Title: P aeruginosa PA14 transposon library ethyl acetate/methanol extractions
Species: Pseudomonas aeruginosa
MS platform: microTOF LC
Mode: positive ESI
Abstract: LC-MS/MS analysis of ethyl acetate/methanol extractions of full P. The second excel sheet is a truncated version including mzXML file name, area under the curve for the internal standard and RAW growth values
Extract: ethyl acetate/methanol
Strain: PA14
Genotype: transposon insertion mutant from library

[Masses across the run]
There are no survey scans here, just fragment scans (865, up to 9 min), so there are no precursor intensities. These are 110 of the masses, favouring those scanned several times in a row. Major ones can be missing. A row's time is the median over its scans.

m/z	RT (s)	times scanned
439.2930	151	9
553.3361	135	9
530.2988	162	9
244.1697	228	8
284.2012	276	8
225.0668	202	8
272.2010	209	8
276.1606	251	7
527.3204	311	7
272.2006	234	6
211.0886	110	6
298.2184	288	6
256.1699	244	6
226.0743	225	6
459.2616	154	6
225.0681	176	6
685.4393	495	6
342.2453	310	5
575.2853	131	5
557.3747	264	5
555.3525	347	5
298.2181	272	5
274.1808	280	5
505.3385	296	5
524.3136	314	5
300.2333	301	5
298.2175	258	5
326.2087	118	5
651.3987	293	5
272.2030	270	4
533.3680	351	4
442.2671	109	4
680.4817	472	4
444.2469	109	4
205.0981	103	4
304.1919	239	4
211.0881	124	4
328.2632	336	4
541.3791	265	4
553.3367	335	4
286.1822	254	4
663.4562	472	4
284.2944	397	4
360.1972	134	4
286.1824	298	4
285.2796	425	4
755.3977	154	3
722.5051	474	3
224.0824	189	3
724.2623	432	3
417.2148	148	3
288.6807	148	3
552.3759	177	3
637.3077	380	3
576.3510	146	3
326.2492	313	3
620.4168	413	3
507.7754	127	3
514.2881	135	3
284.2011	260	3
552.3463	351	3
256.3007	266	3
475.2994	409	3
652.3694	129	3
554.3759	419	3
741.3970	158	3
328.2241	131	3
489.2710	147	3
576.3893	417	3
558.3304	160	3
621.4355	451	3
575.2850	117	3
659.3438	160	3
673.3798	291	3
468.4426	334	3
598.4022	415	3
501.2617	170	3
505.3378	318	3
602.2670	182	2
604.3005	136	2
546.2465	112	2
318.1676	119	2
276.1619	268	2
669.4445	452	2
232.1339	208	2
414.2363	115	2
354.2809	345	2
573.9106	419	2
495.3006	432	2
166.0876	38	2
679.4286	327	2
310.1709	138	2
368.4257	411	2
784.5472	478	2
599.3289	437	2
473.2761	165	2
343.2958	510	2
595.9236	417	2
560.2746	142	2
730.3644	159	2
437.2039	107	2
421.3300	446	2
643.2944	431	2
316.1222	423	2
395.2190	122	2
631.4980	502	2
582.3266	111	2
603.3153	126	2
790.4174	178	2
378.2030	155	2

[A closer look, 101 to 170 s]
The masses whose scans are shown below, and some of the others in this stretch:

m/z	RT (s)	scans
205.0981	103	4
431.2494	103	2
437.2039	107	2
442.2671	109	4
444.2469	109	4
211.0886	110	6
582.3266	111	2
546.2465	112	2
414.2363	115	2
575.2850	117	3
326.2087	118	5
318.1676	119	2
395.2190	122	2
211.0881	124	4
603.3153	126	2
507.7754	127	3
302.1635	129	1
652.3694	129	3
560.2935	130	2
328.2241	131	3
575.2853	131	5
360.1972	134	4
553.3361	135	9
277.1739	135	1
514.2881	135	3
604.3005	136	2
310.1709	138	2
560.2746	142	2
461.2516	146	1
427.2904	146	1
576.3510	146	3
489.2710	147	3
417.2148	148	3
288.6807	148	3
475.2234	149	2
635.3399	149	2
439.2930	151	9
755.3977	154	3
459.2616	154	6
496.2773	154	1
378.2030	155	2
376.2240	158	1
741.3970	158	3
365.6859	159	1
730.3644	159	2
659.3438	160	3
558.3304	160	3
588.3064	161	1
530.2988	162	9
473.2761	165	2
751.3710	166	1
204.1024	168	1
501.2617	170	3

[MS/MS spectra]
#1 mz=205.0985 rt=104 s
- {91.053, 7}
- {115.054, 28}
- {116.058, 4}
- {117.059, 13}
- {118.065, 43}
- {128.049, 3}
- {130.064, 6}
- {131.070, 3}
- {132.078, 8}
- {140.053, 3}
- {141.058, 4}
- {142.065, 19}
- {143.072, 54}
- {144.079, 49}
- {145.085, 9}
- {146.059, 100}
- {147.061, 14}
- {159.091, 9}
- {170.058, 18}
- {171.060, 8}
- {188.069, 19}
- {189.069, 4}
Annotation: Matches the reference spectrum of Tryptophan. Formula C11H12N2O2, ion [M+H]+, structure [nH]1cc(CC(N)C(=O)O)c2ccccc12. Isomers are not excluded.
Annotated peaks:
  m/z 91.053 C7H7+
  m/z 115.054 C9H7+
  m/z 118.065 C8H8N+ (*c1c[nH]c2ccccc12)
  m/z 130.064 C9H8N+ indolylmethyl (quinolinium)
  m/z 142.065 C10H8N+
  m/z 143.072 C10H9N+•
  m/z 146.059 C9H8NO+
  m/z 159.091 C10H11N2+ tryptophan immonium
  m/z 188.069 C11H10NO2+

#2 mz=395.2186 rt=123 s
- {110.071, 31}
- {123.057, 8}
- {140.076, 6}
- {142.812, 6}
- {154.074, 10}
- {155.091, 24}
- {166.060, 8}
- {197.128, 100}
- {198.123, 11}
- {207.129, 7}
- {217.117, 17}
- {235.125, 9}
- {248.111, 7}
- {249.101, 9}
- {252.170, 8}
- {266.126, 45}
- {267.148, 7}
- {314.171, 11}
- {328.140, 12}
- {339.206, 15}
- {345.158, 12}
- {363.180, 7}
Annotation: Fragments with one fitting formula: 110.071 C5H8N3+. Candidate ion formulas, none certain: C19H28N6NaO2+, score 0.35. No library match.

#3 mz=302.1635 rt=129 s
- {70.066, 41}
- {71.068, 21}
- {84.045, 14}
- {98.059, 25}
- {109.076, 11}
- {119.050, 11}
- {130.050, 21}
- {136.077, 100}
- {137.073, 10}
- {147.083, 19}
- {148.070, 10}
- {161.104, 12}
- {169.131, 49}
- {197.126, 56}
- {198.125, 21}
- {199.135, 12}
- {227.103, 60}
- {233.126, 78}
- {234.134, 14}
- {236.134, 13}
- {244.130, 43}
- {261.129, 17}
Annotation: Fragments with one fitting formula: 109.076 C6H9N2+, 84.045 C4H6NO+, 70.066 C4H8N+. Formula: undetermined. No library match.

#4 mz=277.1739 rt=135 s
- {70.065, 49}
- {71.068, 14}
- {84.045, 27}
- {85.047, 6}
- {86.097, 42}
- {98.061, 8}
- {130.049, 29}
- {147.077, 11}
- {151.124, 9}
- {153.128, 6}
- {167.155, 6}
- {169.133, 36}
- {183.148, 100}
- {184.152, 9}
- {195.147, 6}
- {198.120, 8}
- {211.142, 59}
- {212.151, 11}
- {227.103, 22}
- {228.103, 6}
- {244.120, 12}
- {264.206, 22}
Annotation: Fragments with one fitting formula: 167.155 C10H19N2+, 130.049 C5H8NO3+, 86.097 C5H12N+, 70.065 C4H8N+. Formula: undetermined. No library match.

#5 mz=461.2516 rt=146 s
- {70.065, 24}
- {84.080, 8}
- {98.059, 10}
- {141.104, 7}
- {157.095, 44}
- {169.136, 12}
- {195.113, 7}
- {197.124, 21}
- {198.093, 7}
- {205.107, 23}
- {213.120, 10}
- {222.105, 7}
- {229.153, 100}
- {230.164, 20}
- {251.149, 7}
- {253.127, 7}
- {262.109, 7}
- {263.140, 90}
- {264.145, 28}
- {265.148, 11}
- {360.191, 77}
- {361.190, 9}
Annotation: Fragments with one fitting formula: 84.080 C5H10N+, 70.065 C4H8N+. Formula: undetermined. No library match.

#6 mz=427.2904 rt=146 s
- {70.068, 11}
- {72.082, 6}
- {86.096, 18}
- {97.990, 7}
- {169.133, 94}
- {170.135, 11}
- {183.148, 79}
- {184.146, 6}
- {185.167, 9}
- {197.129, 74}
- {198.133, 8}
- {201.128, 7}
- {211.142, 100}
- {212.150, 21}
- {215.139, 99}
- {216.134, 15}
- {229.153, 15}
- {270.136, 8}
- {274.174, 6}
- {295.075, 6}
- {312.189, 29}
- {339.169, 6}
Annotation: Fragments with one fitting formula: 86.096 C5H12N+. Formula: undetermined. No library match.

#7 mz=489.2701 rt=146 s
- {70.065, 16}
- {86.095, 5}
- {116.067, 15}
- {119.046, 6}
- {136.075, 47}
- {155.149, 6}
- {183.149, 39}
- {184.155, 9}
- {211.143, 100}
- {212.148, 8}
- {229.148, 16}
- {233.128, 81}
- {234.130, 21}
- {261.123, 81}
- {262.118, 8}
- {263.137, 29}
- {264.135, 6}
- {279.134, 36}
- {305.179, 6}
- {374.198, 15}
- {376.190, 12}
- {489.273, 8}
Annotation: [M+H]+ of C25H36N4O6; a weak lead is CC(C)CC(N)C(=O)N1CCCC1C(=O)NC(Cc1ccc(O)cc1)C(=O)N1CCCC1C(=O)O or something close to it.
Annotated peaks:
  m/z 70.065 C4H8N+
  m/z 136.075 C8H10NO+
  m/z 183.149 C10H19N2O+
  m/z 211.143 C11H19N2O2+
  m/z 233.128 C13H17N2O2+
  m/z 261.123 C14H17N2O3+
  m/z 262.118 C13H16N3O3+
  m/z 263.137 C14H19N2O3+
  m/z 279.134 C14H19N2O4+
  m/z 374.198 C24H26N2O2+•
  m/z 376.190 C24H26NO3+
  m/z 489.273 C25H37N4O6+ precursor
Ranked candidates for C25H36N4O6 [M+H]+:
  CC(C)CC(N)C(=O)N1CCCC1C(=O)NC(Cc1ccc(O)cc1)C(=O)N1CCCC1C(=O)O, p=0.34
  CCC(C)C(N)C(=O)N1CCCC1C(=O)NC(Cc1ccc(O)cc1)C(=O)N1CCCC1C(=O)O (in silico), p=0.06
  something else, p=0.60

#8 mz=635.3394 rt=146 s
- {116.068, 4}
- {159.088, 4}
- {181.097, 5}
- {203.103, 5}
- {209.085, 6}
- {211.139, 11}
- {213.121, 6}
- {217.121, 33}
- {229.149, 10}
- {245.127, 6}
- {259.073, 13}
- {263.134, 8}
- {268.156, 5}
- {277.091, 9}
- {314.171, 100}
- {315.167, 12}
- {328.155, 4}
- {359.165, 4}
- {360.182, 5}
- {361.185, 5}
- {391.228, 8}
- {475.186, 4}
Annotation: Ion formula probably C30H47N6O9+. This scan alone may not settle the call.
Annotated peaks:
  m/z 159.088 C5H11N4O2+
  m/z 181.097 C9H13N2O2+
  m/z 211.139 C6H19N4O4+
  m/z 217.121 C14H17O2+
  m/z 245.127 C14H17N2O2+
  m/z 263.134 C9H19N4O5+
  m/z 314.171 C14H24N3O5+
  m/z 328.155 C20H18N5+
  m/z 359.165 C13H23N6O6+

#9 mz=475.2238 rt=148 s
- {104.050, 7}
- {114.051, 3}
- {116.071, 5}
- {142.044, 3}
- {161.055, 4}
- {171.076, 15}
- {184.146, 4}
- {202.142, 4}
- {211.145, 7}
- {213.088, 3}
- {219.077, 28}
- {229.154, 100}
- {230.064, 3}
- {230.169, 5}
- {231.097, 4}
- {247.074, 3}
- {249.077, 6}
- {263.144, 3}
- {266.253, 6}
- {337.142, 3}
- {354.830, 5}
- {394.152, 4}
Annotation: Likely formula C20H34N4O7S ([M+H]+, ion C20H35N4O7S+). This scan alone may not settle the call.
Annotated peaks:
  m/z 104.050 C7H6N+
  m/z 161.055 C5H9N2O4+
  m/z 171.076 C7H11N2O3+
  m/z 219.077 C11H11N2O3+
  m/z 229.154 C11H21N2O3+
  m/z 249.077 C14H9N4O+

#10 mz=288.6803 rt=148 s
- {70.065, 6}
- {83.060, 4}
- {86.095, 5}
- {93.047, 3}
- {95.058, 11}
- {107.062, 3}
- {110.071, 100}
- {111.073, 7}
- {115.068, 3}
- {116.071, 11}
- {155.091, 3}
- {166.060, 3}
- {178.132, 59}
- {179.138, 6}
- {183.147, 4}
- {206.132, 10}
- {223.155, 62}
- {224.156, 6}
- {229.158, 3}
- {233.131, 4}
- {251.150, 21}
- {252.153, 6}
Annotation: Fragments with one fitting formula: 70.065 C4H8N+. Formula: undetermined. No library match.

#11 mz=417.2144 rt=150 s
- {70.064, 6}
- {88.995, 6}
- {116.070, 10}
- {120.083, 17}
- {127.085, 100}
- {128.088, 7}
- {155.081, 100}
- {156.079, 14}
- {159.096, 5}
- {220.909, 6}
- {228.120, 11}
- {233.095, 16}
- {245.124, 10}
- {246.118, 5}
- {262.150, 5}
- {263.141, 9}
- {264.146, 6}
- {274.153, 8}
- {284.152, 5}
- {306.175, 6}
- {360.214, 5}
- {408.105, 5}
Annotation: Ion formula probably C21H29N4O5+. This scan alone may not settle the call.
Annotated peaks:
  m/z 70.064 C4H8N+
  m/z 116.070 C5H10NO2+
  m/z 127.085 C6H11N2O+
  m/z 155.081 C7H11N2O2+
  m/z 228.120 C9H16N4O3+•
  m/z 245.124 C9H17N4O4+
  m/z 274.153 C15H20N3O2+
Ranked candidates for C21H28N4O5 [M+H]+:
  NC(Cc1ccccc1)C(=O)N1CCCC1C(=O)NCC(=O)N1CCCC1C(=O)O, p=0.23
  NCC(=O)N1CCCC1C(=O)NC(Cc1ccccc1)C(=O)N1CCCC1C(=O)O (in silico), p=0.05
  something else, p=0.72

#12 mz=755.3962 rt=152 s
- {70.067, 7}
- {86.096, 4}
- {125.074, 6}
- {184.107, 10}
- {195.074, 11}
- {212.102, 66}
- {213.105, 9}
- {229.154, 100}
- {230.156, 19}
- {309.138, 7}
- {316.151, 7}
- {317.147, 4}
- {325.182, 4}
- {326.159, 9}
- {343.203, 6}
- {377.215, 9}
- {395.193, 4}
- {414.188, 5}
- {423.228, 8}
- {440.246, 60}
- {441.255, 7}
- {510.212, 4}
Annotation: Likely formula C33H54N8O12 ([M+H]+, ion C33H55N8O12+).
Annotated peaks:
  m/z 184.107 C8H14N3O2+
  m/z 212.102 C9H14N3O3+
  m/z 229.154 C11H21N2O3+
  m/z 325.182 C10H25N6O6+

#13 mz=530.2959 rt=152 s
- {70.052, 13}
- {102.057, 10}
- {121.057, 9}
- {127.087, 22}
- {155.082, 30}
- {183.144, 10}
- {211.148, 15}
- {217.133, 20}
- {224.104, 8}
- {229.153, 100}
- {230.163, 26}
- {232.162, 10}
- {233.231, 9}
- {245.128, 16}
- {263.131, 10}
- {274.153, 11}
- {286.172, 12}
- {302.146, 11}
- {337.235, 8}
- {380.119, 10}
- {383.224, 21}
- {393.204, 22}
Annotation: Fragments with one fitting formula: 127.087 C6H11N2O+. Formula: undetermined. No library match.

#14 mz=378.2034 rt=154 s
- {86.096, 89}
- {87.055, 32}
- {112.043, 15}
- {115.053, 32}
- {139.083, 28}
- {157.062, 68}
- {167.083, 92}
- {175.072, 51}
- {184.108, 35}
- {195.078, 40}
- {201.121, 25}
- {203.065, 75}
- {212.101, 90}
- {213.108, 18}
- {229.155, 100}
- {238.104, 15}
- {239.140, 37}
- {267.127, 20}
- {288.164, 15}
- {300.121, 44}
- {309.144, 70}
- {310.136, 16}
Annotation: Neutral losses: C5H8 to 310.136. Fragments with one fitting formula: 115.053 C9H7+, 87.055 C3H7N2O+, 86.096 C5H12N+. Formula: undetermined. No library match.

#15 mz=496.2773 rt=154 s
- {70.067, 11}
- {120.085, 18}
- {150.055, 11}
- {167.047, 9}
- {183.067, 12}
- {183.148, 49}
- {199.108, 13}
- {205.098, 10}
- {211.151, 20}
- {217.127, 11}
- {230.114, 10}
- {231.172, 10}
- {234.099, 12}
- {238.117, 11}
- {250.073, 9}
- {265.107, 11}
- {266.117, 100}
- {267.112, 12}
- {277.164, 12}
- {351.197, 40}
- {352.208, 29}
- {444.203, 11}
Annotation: The ion is best explained as C24H39FN5O3S+.
Annotated peaks:
  m/z 167.047 C4H11N2O3S+
  m/z 183.148 C10H19N2O+
  m/z 199.108 C9H15N2O3+
  m/z 211.151 C13H23S+
  m/z 217.127 C14H16FN+•
  m/z 238.117 C11H16N3O3+
  m/z 277.164 C14H21N4O2+

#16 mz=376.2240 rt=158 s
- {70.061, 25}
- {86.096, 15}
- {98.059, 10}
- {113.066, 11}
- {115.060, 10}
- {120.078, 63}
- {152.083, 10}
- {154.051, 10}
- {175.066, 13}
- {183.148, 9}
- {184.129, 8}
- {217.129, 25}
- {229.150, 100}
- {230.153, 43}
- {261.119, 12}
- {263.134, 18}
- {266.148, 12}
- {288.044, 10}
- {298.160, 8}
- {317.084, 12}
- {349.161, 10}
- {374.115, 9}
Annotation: Ion formula probably C20H30N3O4+. Much of the strong signal is not assigned to this ion.

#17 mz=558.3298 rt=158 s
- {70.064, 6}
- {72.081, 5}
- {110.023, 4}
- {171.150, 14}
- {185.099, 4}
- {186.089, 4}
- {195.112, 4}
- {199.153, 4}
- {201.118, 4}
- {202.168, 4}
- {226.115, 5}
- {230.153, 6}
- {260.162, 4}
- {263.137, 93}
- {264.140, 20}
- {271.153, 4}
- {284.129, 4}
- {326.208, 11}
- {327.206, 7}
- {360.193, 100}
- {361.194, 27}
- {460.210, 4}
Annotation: [M+H]+ of C29H43N5O6; probably CC(C)C(N)C(=O)NC(C(=O)N1CCCC1C(=O)N1CCCC1C(=O)NC(Cc1ccccc1)C(=O)O)C(C)C or a near isomer. Likely class: Polypeptides.
Annotated peaks:
  m/z 70.064 C4H8N+
  m/z 72.081 C4H10N+
  m/z 110.023 C5H4NO2+
  m/z 195.112 C10H15N2O2+
  m/z 226.115 C5H16N5O5+
  m/z 230.153 C15H20NO+
  m/z 263.137 C14H19N2O3+
  m/z 327.206 C20H27N2O2+

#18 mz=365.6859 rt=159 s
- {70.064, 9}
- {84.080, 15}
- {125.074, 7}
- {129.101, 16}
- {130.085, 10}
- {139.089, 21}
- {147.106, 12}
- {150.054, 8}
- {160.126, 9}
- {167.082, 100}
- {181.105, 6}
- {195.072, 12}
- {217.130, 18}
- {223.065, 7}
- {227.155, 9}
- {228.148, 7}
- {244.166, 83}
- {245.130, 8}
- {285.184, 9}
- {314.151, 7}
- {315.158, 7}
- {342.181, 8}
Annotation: Fragments with one fitting formula: 84.080 C5H10N+, 70.064 C4H8N+. Formula: undetermined. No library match.

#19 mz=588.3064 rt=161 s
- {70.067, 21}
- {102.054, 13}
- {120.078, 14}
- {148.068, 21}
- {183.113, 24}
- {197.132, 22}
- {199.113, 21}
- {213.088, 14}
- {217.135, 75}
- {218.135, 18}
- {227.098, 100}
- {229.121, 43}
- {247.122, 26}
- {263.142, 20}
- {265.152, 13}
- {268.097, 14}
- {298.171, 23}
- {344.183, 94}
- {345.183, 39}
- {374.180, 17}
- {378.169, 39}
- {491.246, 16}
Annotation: Ion formula probably C29H42N5O8+.
Annotated peaks:
  m/z 102.054 C4H8NO2+
  m/z 183.113 C9H15N2O2+
  m/z 197.132 C15H17+
  m/z 213.088 C12H11N3O+•
  m/z 227.098 C5H15N4O6+
  m/z 229.121 C15H17O2+
  m/z 247.122 C17H15N2+
  m/z 263.142 C19H19O+
  m/z 268.097 C16H14NO3+
  m/z 298.171 C9H24N5O6+
  m/z 345.183 C24H25O2+
  m/z 378.169 C23H24NO4+
  m/z 491.246 C24H35N4O7+
Ranked candidates for C29H41N5O8 [M+H]+:
  CC(C)C(NC(=O)C(CCC(=O)O)NC(=O)C1CCCN1C(=O)C1CCCN1C(=O)C(N)Cc1ccccc1)C(=O)O (in silico), p=0.13
  something else, p=0.87

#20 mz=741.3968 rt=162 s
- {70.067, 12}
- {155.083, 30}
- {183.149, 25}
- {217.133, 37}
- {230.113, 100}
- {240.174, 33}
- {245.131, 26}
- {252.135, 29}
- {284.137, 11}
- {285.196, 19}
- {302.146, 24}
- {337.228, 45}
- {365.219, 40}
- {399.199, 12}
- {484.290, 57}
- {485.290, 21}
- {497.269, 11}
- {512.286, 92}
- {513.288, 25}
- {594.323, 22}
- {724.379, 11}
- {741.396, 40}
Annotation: [M+H]+ of C36H52N8O9; a weak lead is CCC(C)C(NC(=O)C1CCCN1C(=O)CNC(=O)C1CCCN1C(=O)C(N)Cc1ccccc1)C(=O)N1CCCC1C(=O)NC(CC(N)=O)C(=O)O or something close to it.
Annotated peaks:
  m/z 183.149 C10H19N2O+
  m/z 217.133 C13H17N2O+
  m/z 240.174 C17H22N+
  m/z 285.196 C18H25N2O+
  m/z 302.146 C11H20N5O5+
  m/z 741.396 C36H53N8O9+ precursor

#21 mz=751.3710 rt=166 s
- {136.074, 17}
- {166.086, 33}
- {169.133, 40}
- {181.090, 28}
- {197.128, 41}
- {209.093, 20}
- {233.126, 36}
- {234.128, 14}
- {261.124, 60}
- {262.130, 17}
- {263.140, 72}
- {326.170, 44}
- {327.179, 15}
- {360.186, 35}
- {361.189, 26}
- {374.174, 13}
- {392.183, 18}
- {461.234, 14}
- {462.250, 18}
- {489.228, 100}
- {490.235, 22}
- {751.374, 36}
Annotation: [M+H]+ of C38H50N6O10; a weak lead is CC(C)C(NC(=O)C1CCCN1C(=O)C(N)Cc1ccc(O)cc1)C(=O)NC(CCC(=O)O)C(=O)N1CCCC1C(=O)NC(Cc1ccccc1)C(=O)O or something close to it.
Annotated peaks:
  m/z 136.074 C6H8N4+•
  m/z 166.086 C9H12NO2+
  m/z 169.133 C9H17N2O+
  m/z 197.128 C10H17N2O2+
  m/z 209.093 C13H11N3+•
  m/z 261.124 C17H15N3+•
  m/z 263.140 C17H17N3+•
  m/z 326.170 C15H24N3O5+
  m/z 361.189 C23H25N2O2+
  m/z 392.183 C24H26NO4+
  m/z 490.235 C21H36N3O10+

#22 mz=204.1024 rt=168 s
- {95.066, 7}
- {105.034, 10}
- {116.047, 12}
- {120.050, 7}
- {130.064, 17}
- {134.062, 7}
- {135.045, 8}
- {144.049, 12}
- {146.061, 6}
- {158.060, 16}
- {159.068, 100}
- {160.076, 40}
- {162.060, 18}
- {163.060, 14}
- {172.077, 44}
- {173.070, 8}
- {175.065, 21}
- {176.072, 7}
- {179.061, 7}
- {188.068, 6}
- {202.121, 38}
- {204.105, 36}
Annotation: Composition C12H14NO2+; not identified further. This scan alone may not settle the call.

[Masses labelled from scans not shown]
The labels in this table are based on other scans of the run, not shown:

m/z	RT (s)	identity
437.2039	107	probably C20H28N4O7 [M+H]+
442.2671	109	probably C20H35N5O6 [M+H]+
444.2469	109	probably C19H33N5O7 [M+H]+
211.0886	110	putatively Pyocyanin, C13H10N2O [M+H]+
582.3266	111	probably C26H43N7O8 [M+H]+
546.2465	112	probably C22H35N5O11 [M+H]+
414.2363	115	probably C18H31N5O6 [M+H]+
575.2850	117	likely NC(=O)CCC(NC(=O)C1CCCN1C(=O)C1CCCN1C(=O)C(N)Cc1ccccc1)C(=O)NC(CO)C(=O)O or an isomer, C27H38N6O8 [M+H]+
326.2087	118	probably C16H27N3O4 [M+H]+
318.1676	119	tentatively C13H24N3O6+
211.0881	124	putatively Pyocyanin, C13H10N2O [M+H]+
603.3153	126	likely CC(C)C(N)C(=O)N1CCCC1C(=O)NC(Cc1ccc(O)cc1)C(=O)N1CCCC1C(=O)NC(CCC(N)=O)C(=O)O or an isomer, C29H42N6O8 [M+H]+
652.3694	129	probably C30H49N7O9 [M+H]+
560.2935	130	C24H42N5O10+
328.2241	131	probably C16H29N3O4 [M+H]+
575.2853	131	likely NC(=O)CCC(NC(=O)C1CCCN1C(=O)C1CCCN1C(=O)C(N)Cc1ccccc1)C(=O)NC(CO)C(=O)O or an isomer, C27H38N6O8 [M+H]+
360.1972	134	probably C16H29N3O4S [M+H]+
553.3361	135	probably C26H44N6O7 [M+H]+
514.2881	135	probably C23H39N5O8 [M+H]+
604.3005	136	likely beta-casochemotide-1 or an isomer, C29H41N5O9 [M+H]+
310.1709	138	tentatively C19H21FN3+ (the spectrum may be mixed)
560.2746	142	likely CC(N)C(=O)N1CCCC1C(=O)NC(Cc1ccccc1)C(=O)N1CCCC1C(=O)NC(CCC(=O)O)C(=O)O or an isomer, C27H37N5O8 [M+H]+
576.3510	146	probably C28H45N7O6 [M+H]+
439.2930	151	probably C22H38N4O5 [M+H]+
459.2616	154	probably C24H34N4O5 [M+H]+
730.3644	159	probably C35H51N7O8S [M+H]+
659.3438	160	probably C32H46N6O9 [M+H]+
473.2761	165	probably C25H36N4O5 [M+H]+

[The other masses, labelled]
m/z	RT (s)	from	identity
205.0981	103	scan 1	putatively Tryptophan, C11H12N2O2 [M+H]+
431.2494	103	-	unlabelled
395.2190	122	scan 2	unlabelled
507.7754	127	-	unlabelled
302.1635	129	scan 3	unlabelled
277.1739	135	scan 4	unlabelled
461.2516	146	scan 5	unlabelled
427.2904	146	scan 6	unlabelled
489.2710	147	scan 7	tentatively CC(C)CC(N)C(=O)N1CCCC1C(=O)NC(Cc1ccc(O)cc1)C(=O)N1CCCC1C(=O)O or an isomer, C25H36N4O6 [M+H]+
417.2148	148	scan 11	tentatively C21H29N4O5+
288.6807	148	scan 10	unlabelled
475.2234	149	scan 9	probably C20H34N4O7S [M+H]+
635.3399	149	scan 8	tentatively C30H47N6O9+
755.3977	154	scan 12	probably C33H54N8O12 [M+H]+
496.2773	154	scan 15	C24H39FN5O3S+
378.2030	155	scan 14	unlabelled
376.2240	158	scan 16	tentatively C20H30N3O4+ (the spectrum may be mixed)
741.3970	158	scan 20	tentatively CCC(C)C(NC(=O)C1CCCN1C(=O)CNC(=O)C1CCCN1C(=O)C(N)Cc1ccccc1)C(=O)N1CCCC1C(=O)NC(CC(N)=O)C(=O)O or an isomer, C36H52N8O9 [M+H]+
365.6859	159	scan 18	unlabelled
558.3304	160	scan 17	likely CC(C)C(N)C(=O)NC(C(=O)N1CCCC1C(=O)N1CCCC1C(=O)NC(Cc1ccccc1)C(=O)O)C(C)C or an isomer, C29H43N5O6 [M+H]+
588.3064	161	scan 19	tentatively C29H42N5O8+
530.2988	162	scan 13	unlabelled
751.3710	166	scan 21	tentatively CC(C)C(NC(=O)C1CCCN1C(=O)C(N)Cc1ccc(O)cc1)C(=O)NC(CCC(=O)O)C(=O)N1CCCC1C(=O)NC(Cc1ccccc1)C(=O)O or an isomer, C38H50N6O10 [M+H]+
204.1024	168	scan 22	probably C12H14NO2+
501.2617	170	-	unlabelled